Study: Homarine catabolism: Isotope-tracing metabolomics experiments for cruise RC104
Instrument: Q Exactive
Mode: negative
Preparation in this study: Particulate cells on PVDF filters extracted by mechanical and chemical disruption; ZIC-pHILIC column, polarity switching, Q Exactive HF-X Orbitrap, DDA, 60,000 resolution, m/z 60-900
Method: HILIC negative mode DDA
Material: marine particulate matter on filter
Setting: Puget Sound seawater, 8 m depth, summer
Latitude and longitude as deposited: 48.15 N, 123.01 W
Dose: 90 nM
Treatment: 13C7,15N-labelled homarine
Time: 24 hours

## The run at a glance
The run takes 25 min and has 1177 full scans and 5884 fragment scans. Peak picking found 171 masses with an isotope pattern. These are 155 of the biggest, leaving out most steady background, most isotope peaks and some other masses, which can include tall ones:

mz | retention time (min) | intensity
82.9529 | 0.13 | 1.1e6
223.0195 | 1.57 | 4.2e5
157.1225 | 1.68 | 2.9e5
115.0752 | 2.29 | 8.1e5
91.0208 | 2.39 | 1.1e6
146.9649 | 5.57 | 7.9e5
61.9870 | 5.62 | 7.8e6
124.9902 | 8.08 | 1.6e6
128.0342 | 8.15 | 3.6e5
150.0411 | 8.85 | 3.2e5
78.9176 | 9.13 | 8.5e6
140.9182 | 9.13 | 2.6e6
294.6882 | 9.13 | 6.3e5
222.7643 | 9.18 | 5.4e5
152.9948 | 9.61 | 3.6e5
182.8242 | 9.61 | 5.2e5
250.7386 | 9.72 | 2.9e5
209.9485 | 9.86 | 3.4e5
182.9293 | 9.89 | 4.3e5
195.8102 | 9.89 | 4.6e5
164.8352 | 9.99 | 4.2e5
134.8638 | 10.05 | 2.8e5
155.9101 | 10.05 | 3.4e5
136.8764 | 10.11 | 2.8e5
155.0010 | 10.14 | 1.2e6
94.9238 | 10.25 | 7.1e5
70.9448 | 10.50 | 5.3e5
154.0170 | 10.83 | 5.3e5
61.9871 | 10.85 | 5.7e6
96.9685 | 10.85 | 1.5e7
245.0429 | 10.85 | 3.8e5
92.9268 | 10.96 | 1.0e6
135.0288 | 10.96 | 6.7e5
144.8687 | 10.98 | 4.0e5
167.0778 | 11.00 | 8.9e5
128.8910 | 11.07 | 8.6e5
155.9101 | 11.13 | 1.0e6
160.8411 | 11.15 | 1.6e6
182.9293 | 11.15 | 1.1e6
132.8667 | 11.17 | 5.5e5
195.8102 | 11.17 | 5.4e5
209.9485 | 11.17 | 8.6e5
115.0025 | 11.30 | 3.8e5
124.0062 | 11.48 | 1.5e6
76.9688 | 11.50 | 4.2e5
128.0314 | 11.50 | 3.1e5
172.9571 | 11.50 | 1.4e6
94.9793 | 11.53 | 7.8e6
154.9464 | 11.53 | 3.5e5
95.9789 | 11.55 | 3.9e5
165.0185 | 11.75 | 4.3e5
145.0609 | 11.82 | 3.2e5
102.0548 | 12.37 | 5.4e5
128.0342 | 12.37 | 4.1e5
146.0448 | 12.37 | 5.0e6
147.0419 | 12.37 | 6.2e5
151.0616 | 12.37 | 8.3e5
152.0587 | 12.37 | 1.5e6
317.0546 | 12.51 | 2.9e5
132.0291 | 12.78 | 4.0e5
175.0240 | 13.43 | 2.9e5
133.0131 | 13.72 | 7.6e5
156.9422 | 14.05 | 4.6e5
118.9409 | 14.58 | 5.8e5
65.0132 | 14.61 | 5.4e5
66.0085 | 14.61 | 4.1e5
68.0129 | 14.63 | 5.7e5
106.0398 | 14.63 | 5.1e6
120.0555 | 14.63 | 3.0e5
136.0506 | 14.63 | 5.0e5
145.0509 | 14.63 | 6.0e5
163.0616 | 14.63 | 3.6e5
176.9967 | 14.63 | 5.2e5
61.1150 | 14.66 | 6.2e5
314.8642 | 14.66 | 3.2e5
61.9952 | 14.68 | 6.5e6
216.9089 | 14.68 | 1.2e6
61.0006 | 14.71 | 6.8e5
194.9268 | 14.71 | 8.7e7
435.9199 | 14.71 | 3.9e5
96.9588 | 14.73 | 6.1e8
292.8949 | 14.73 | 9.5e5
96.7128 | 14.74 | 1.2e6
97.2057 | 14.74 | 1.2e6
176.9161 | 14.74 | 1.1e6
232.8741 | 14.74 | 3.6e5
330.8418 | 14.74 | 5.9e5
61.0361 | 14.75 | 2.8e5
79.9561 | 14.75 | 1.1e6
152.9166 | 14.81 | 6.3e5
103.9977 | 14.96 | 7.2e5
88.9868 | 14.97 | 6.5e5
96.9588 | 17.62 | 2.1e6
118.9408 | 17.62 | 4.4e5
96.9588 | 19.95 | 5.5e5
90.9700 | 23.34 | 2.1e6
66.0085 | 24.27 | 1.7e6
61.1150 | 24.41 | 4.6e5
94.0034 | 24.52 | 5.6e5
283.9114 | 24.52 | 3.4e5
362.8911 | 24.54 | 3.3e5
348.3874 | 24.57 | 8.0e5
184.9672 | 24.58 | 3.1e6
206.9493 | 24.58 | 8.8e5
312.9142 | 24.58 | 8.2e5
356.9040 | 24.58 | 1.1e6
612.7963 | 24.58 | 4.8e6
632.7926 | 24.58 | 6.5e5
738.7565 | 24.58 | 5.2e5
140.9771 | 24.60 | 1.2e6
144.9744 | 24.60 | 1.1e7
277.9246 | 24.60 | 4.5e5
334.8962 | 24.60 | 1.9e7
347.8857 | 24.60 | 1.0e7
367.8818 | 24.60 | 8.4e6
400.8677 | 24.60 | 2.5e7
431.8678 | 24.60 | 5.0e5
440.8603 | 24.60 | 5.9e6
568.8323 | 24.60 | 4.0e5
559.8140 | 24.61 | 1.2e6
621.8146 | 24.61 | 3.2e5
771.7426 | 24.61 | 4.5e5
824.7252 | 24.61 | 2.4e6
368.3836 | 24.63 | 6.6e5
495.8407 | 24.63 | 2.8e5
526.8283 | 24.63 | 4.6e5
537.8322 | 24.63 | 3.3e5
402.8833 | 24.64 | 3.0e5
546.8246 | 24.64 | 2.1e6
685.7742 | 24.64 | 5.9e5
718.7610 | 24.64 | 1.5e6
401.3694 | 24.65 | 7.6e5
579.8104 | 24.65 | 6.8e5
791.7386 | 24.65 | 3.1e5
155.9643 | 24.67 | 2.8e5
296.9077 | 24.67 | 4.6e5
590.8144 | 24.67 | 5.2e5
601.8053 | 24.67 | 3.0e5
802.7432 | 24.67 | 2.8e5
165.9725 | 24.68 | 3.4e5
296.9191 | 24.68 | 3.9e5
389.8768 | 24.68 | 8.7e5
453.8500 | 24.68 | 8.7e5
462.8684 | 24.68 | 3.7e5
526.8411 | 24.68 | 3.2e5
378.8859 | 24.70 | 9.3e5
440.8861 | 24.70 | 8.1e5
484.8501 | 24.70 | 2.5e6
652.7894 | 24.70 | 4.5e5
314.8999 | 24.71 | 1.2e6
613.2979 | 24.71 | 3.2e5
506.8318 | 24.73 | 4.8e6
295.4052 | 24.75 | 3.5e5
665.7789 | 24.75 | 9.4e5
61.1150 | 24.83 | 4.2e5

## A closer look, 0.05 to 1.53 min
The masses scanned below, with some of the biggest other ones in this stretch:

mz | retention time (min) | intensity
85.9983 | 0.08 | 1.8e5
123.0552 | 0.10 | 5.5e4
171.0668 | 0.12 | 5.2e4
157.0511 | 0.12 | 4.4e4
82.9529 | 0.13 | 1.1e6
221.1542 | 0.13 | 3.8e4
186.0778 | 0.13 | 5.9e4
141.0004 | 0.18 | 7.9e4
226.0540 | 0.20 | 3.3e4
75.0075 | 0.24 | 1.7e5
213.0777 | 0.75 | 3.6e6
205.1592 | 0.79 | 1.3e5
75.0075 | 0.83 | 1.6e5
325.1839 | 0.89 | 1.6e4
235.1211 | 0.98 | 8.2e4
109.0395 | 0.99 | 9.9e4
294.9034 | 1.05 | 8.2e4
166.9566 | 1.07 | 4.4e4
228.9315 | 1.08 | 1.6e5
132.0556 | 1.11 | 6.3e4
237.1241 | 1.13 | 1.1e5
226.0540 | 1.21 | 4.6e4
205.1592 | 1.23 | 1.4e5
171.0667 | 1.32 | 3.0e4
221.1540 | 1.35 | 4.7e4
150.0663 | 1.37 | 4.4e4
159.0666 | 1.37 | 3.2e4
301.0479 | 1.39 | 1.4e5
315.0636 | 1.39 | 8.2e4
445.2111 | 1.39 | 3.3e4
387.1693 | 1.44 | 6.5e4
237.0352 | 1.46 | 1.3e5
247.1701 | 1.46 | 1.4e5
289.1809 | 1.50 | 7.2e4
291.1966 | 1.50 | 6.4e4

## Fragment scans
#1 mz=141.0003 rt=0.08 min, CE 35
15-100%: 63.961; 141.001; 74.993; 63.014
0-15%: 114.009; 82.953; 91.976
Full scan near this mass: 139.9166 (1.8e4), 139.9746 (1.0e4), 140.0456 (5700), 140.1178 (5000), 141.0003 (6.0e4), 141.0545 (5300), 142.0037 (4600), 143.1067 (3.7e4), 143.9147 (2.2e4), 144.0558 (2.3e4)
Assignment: Reads as inorganic or metal-containing ion. A better scan would help confirm this.

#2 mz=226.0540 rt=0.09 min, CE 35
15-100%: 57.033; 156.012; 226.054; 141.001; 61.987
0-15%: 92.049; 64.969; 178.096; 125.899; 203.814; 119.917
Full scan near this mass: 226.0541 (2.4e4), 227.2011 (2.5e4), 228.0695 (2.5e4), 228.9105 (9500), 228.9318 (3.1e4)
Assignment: Best ion formula, uncertain: C10H12NO3S-. This spectrum alone may not be enough to confirm it.

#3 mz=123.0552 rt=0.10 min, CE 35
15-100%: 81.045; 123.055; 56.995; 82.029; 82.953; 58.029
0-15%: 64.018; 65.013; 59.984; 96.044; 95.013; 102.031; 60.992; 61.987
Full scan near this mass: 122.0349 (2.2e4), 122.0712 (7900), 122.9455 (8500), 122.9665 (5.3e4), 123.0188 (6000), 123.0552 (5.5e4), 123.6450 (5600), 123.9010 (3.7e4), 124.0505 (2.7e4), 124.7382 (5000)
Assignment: Precursor loses C2H2O to 81.045. The spectrum may be mixed.

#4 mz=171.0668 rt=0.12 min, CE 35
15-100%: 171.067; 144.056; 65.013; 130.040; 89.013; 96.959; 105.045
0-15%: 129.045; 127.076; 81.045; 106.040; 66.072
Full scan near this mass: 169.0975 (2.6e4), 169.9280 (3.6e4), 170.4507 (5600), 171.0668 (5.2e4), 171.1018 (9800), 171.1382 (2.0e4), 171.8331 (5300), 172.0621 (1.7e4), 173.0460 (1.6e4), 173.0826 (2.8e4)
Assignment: Best ion formula, uncertain: C9H7N4-. This spectrum alone may not be enough to confirm it.

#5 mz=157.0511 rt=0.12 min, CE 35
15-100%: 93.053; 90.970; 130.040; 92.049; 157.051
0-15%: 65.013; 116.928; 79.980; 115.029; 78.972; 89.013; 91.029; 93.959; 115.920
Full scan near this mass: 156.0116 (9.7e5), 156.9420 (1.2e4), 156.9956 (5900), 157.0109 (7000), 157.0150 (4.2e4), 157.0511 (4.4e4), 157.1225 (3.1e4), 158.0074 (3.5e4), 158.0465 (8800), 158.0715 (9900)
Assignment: Best ion formula, uncertain: C8H5N4-. This ion alone may not settle the call. The spectrum may be mixed.

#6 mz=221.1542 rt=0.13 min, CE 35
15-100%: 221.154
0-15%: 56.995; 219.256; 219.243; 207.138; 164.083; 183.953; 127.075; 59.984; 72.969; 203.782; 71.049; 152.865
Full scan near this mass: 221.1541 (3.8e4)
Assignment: Best ion formula, uncertain: C14H21O2-. A better scan would help confirm this.

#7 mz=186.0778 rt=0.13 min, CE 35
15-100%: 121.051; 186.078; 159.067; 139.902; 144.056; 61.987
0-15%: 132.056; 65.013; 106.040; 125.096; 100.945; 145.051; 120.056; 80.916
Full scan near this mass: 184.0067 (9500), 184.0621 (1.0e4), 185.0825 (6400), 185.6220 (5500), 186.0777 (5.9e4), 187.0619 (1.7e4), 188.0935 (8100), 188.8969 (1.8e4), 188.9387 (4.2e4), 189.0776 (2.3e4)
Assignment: Best ion formula, uncertain: C9H8N5-. A better scan would help confirm this.

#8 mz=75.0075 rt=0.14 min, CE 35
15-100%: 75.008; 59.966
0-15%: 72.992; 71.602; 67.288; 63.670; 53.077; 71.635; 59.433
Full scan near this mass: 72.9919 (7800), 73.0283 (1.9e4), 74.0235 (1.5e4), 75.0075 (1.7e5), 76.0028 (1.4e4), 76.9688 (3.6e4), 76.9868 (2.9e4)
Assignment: Reads as inorganic or metal-containing ion. A better scan would help confirm this.

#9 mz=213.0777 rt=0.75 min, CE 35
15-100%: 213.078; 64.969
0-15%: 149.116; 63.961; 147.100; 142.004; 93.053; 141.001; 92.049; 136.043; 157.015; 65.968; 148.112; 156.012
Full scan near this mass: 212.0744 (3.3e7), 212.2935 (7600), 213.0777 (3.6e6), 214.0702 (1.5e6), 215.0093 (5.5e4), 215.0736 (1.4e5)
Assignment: Precursor loses C4H8 to 157.015. By mass alone: 157.015 C6H5O5-.

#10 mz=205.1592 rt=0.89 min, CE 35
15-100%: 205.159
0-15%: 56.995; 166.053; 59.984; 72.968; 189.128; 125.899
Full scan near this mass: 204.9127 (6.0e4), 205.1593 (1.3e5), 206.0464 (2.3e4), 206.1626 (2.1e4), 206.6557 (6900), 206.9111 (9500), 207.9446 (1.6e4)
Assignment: Best ion formula, uncertain: C14H21O-. Possibly formed in the source.

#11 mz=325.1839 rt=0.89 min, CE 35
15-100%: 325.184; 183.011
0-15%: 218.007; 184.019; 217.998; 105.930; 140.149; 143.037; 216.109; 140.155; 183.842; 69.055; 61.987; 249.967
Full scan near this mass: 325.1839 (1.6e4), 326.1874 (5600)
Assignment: Best ion formula, uncertain: C18H29O3S-.

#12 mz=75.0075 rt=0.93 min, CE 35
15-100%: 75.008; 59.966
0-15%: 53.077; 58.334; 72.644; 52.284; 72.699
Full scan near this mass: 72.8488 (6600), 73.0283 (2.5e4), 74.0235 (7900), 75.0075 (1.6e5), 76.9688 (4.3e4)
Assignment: Reads as inorganic or metal-containing ion. A better scan would help confirm this.

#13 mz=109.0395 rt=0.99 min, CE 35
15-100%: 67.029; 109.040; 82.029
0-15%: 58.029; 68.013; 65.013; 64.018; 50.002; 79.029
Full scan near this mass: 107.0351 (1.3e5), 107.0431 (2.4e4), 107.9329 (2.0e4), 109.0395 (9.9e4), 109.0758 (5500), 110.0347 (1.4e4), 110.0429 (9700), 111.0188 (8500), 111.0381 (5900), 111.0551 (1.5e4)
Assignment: Precursor loses HCN to 82.029, C2H2O to 67.029.

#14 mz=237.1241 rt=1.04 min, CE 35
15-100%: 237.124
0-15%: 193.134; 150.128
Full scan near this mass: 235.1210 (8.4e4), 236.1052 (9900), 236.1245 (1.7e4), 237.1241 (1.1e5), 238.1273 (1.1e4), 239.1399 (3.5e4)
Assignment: Likely formula C12H18N2O3 ([M-H]-, ion C12H17N2O3-).
Assigned peaks: 193.134 C11H17N2O- loss of CO2; 237.124 C12H17N2O3- precursor
Possible structures for C12H18N2O3 [M-H]- (probability): 0.42 Secobarbital, C=CCC1(C(C)CCC)C(O)=NC(=O)N=C1O; 0.04 Flutimide, CC(C)C=C1N=C(CC(C)C)C(=O)N(O)C1=O; 0.54 other

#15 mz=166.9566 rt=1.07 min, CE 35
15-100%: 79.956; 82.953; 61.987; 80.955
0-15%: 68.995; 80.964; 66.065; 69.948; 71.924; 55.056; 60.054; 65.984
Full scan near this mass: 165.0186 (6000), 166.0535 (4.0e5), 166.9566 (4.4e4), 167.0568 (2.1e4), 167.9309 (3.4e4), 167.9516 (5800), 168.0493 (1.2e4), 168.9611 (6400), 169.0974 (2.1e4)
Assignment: Reads as inorganic or metal-containing ion.

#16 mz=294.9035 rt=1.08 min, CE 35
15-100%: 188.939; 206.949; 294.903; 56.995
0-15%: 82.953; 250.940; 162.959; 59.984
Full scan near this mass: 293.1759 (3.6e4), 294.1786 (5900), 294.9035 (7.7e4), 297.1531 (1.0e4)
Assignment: Reads as inorganic or metal-containing ion.

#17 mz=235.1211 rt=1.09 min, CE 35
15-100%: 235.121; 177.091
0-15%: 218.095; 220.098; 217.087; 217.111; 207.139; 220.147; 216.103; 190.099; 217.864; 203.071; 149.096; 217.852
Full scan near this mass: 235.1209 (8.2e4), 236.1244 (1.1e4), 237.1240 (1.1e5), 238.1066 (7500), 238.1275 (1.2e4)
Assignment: Precursor loses NH3 to 218.095, H2O to 217.111.

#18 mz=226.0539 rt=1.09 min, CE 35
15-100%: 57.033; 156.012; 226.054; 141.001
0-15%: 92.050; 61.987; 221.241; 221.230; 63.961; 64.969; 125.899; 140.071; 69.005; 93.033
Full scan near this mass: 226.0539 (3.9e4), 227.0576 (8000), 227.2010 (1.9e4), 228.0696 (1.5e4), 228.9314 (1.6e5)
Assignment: Best ion formula, uncertain: C10H12NO3S-. This spectrum alone may not be enough to confirm it.

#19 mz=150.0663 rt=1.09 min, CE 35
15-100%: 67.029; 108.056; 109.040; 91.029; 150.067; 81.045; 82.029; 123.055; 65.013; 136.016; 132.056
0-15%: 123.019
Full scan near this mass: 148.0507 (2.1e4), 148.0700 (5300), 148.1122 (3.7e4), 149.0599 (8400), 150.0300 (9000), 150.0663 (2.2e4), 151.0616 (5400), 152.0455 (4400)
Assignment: Precursor loses H2O to 132.056, HCN to 123.055, C2H2O to 108.056.

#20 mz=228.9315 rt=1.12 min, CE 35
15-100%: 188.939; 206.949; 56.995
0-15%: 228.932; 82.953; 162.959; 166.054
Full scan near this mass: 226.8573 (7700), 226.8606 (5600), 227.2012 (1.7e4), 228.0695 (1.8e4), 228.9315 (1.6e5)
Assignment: Reads as inorganic or metal-containing ion.

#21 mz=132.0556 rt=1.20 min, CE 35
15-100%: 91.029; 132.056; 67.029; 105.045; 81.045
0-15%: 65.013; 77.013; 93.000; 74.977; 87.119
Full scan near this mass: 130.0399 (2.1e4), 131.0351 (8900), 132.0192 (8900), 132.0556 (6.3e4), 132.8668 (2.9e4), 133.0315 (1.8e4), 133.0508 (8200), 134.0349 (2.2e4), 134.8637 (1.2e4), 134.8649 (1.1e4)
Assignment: Precursor loses HCN to 105.045.

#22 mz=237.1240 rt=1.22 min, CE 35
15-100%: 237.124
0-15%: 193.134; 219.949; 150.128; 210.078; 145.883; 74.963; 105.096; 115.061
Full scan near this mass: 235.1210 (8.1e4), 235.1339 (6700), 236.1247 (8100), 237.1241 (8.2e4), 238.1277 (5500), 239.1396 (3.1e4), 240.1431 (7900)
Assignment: Best ion formula, uncertain: C12H17N2O3-.

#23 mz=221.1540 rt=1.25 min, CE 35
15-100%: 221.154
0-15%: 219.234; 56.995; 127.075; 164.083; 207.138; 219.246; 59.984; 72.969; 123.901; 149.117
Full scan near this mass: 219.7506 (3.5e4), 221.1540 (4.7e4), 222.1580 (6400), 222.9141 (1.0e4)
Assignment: Best ion formula, uncertain: C14H21O2-. A better scan would help confirm this.

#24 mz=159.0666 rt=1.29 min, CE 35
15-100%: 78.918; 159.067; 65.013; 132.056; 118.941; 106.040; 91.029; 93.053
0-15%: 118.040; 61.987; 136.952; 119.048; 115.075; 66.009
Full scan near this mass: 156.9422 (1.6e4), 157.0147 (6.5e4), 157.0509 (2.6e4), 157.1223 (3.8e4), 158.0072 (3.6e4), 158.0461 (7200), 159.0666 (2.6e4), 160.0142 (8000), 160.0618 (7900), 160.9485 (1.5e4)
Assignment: Precursor loses HCN to 132.056.

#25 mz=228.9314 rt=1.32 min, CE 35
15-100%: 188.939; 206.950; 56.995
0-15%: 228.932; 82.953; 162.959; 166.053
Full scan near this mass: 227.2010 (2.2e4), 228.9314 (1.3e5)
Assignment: Reads as inorganic or metal-containing ion.

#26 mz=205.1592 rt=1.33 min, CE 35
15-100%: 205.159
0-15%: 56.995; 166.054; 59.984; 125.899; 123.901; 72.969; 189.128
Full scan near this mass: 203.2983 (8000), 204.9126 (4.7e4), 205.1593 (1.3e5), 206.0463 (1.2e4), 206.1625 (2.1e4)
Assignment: Best ion formula, uncertain: C14H21O-. Possibly formed in the source.

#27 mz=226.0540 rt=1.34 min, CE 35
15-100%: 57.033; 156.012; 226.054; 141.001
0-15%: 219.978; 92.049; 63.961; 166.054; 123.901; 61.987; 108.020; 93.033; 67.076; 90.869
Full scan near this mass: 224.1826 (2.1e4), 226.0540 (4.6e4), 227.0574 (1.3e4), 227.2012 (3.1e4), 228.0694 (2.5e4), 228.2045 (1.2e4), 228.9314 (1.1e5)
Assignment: The ion is C10H12NO3S-.

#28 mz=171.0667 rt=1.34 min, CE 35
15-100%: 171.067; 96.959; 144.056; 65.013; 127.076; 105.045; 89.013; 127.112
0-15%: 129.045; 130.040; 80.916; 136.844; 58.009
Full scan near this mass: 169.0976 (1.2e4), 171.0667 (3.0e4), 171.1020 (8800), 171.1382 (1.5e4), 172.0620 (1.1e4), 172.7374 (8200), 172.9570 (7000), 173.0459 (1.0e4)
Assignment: Best ion formula, uncertain: C9H7N4-. This spectrum alone may not be enough to confirm it.

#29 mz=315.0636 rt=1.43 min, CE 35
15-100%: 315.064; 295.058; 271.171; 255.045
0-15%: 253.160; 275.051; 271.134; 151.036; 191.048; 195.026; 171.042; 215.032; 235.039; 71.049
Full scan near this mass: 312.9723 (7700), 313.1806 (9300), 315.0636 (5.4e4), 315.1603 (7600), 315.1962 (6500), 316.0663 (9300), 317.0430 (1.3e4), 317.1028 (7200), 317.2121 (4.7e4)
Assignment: Precursor loses HF to 295.058.

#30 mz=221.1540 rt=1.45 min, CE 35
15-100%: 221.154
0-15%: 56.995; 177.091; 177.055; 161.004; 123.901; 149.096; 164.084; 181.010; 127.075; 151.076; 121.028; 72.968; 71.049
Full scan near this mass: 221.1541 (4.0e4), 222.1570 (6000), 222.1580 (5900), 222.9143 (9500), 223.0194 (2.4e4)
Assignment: Best ion formula, uncertain: C14H21O2-. A better scan would help confirm this.

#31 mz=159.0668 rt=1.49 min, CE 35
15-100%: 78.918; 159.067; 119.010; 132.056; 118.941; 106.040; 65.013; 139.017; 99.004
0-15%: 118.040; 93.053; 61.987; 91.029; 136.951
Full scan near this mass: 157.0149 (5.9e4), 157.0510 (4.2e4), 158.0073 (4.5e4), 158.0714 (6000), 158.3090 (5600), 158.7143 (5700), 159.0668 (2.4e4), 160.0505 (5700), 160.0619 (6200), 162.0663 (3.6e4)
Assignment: Best ion formula, uncertain: C8H7N4-. A better scan would help confirm this. Some main peaks are unassigned, so the spectrum may be mixed.

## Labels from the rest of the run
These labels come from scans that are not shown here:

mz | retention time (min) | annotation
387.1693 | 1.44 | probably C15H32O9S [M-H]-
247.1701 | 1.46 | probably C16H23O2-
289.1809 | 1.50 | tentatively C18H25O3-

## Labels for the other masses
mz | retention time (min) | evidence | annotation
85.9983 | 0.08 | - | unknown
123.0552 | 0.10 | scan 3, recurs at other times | unknown (perhaps background, or a peak's tail)
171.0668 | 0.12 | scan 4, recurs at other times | tentatively C9H7N4- (perhaps background, or a peak's tail)
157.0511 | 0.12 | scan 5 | tentatively C8H5N4- (the spectrum may be mixed)
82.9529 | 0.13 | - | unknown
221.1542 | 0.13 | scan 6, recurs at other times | tentatively C14H21O2- (perhaps background, or a peak's tail)
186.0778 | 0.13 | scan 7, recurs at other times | tentatively C9H8N5- (perhaps background, or a peak's tail)
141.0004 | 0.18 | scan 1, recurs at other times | probably an inorganic or metal-containing ion (perhaps background, or a peak's tail)
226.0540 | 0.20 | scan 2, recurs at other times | tentatively C10H12NO3S- (perhaps background, or a peak's tail)
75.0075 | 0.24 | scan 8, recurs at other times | probably an inorganic or metal-containing ion (perhaps background, or a peak's tail)
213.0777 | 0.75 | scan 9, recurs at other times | unknown (perhaps background, or a peak's tail)
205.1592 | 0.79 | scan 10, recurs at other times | tentatively C14H21O- (perhaps background, or a peak's tail)
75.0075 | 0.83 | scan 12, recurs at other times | probably an inorganic or metal-containing ion (perhaps background, or a peak's tail)
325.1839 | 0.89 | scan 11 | tentatively C18H29O3S-
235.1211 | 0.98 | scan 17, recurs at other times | unknown (perhaps background, or a peak's tail)
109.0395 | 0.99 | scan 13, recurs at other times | unknown (perhaps background, or a peak's tail)
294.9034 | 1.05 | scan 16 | probably an inorganic or metal-containing ion
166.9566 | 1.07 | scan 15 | probably an inorganic or metal-containing ion
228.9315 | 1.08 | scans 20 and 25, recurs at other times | probably an inorganic or metal-containing ion (perhaps background, or a peak's tail)
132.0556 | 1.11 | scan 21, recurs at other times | unknown (perhaps background, or a peak's tail)
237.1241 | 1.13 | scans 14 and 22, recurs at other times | probably C12H18N2O3 [M-H]- (perhaps background, or a peak's tail)
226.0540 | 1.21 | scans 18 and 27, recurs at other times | tentatively C10H12NO3S- (perhaps background, or a peak's tail)
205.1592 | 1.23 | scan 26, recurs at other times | tentatively C14H21O- (perhaps background, or a peak's tail)
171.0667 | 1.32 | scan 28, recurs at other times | tentatively C9H7N4- (perhaps background, or a peak's tail)
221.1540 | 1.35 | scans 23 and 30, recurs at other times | tentatively C14H21O2- (perhaps background, or a peak's tail)
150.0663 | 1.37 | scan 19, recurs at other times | unknown (perhaps background, or a peak's tail)
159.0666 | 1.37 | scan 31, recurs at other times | tentatively C8H7N4- (the spectrum may be mixed) (perhaps background, or a peak's tail)
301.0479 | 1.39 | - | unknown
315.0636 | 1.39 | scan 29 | unknown
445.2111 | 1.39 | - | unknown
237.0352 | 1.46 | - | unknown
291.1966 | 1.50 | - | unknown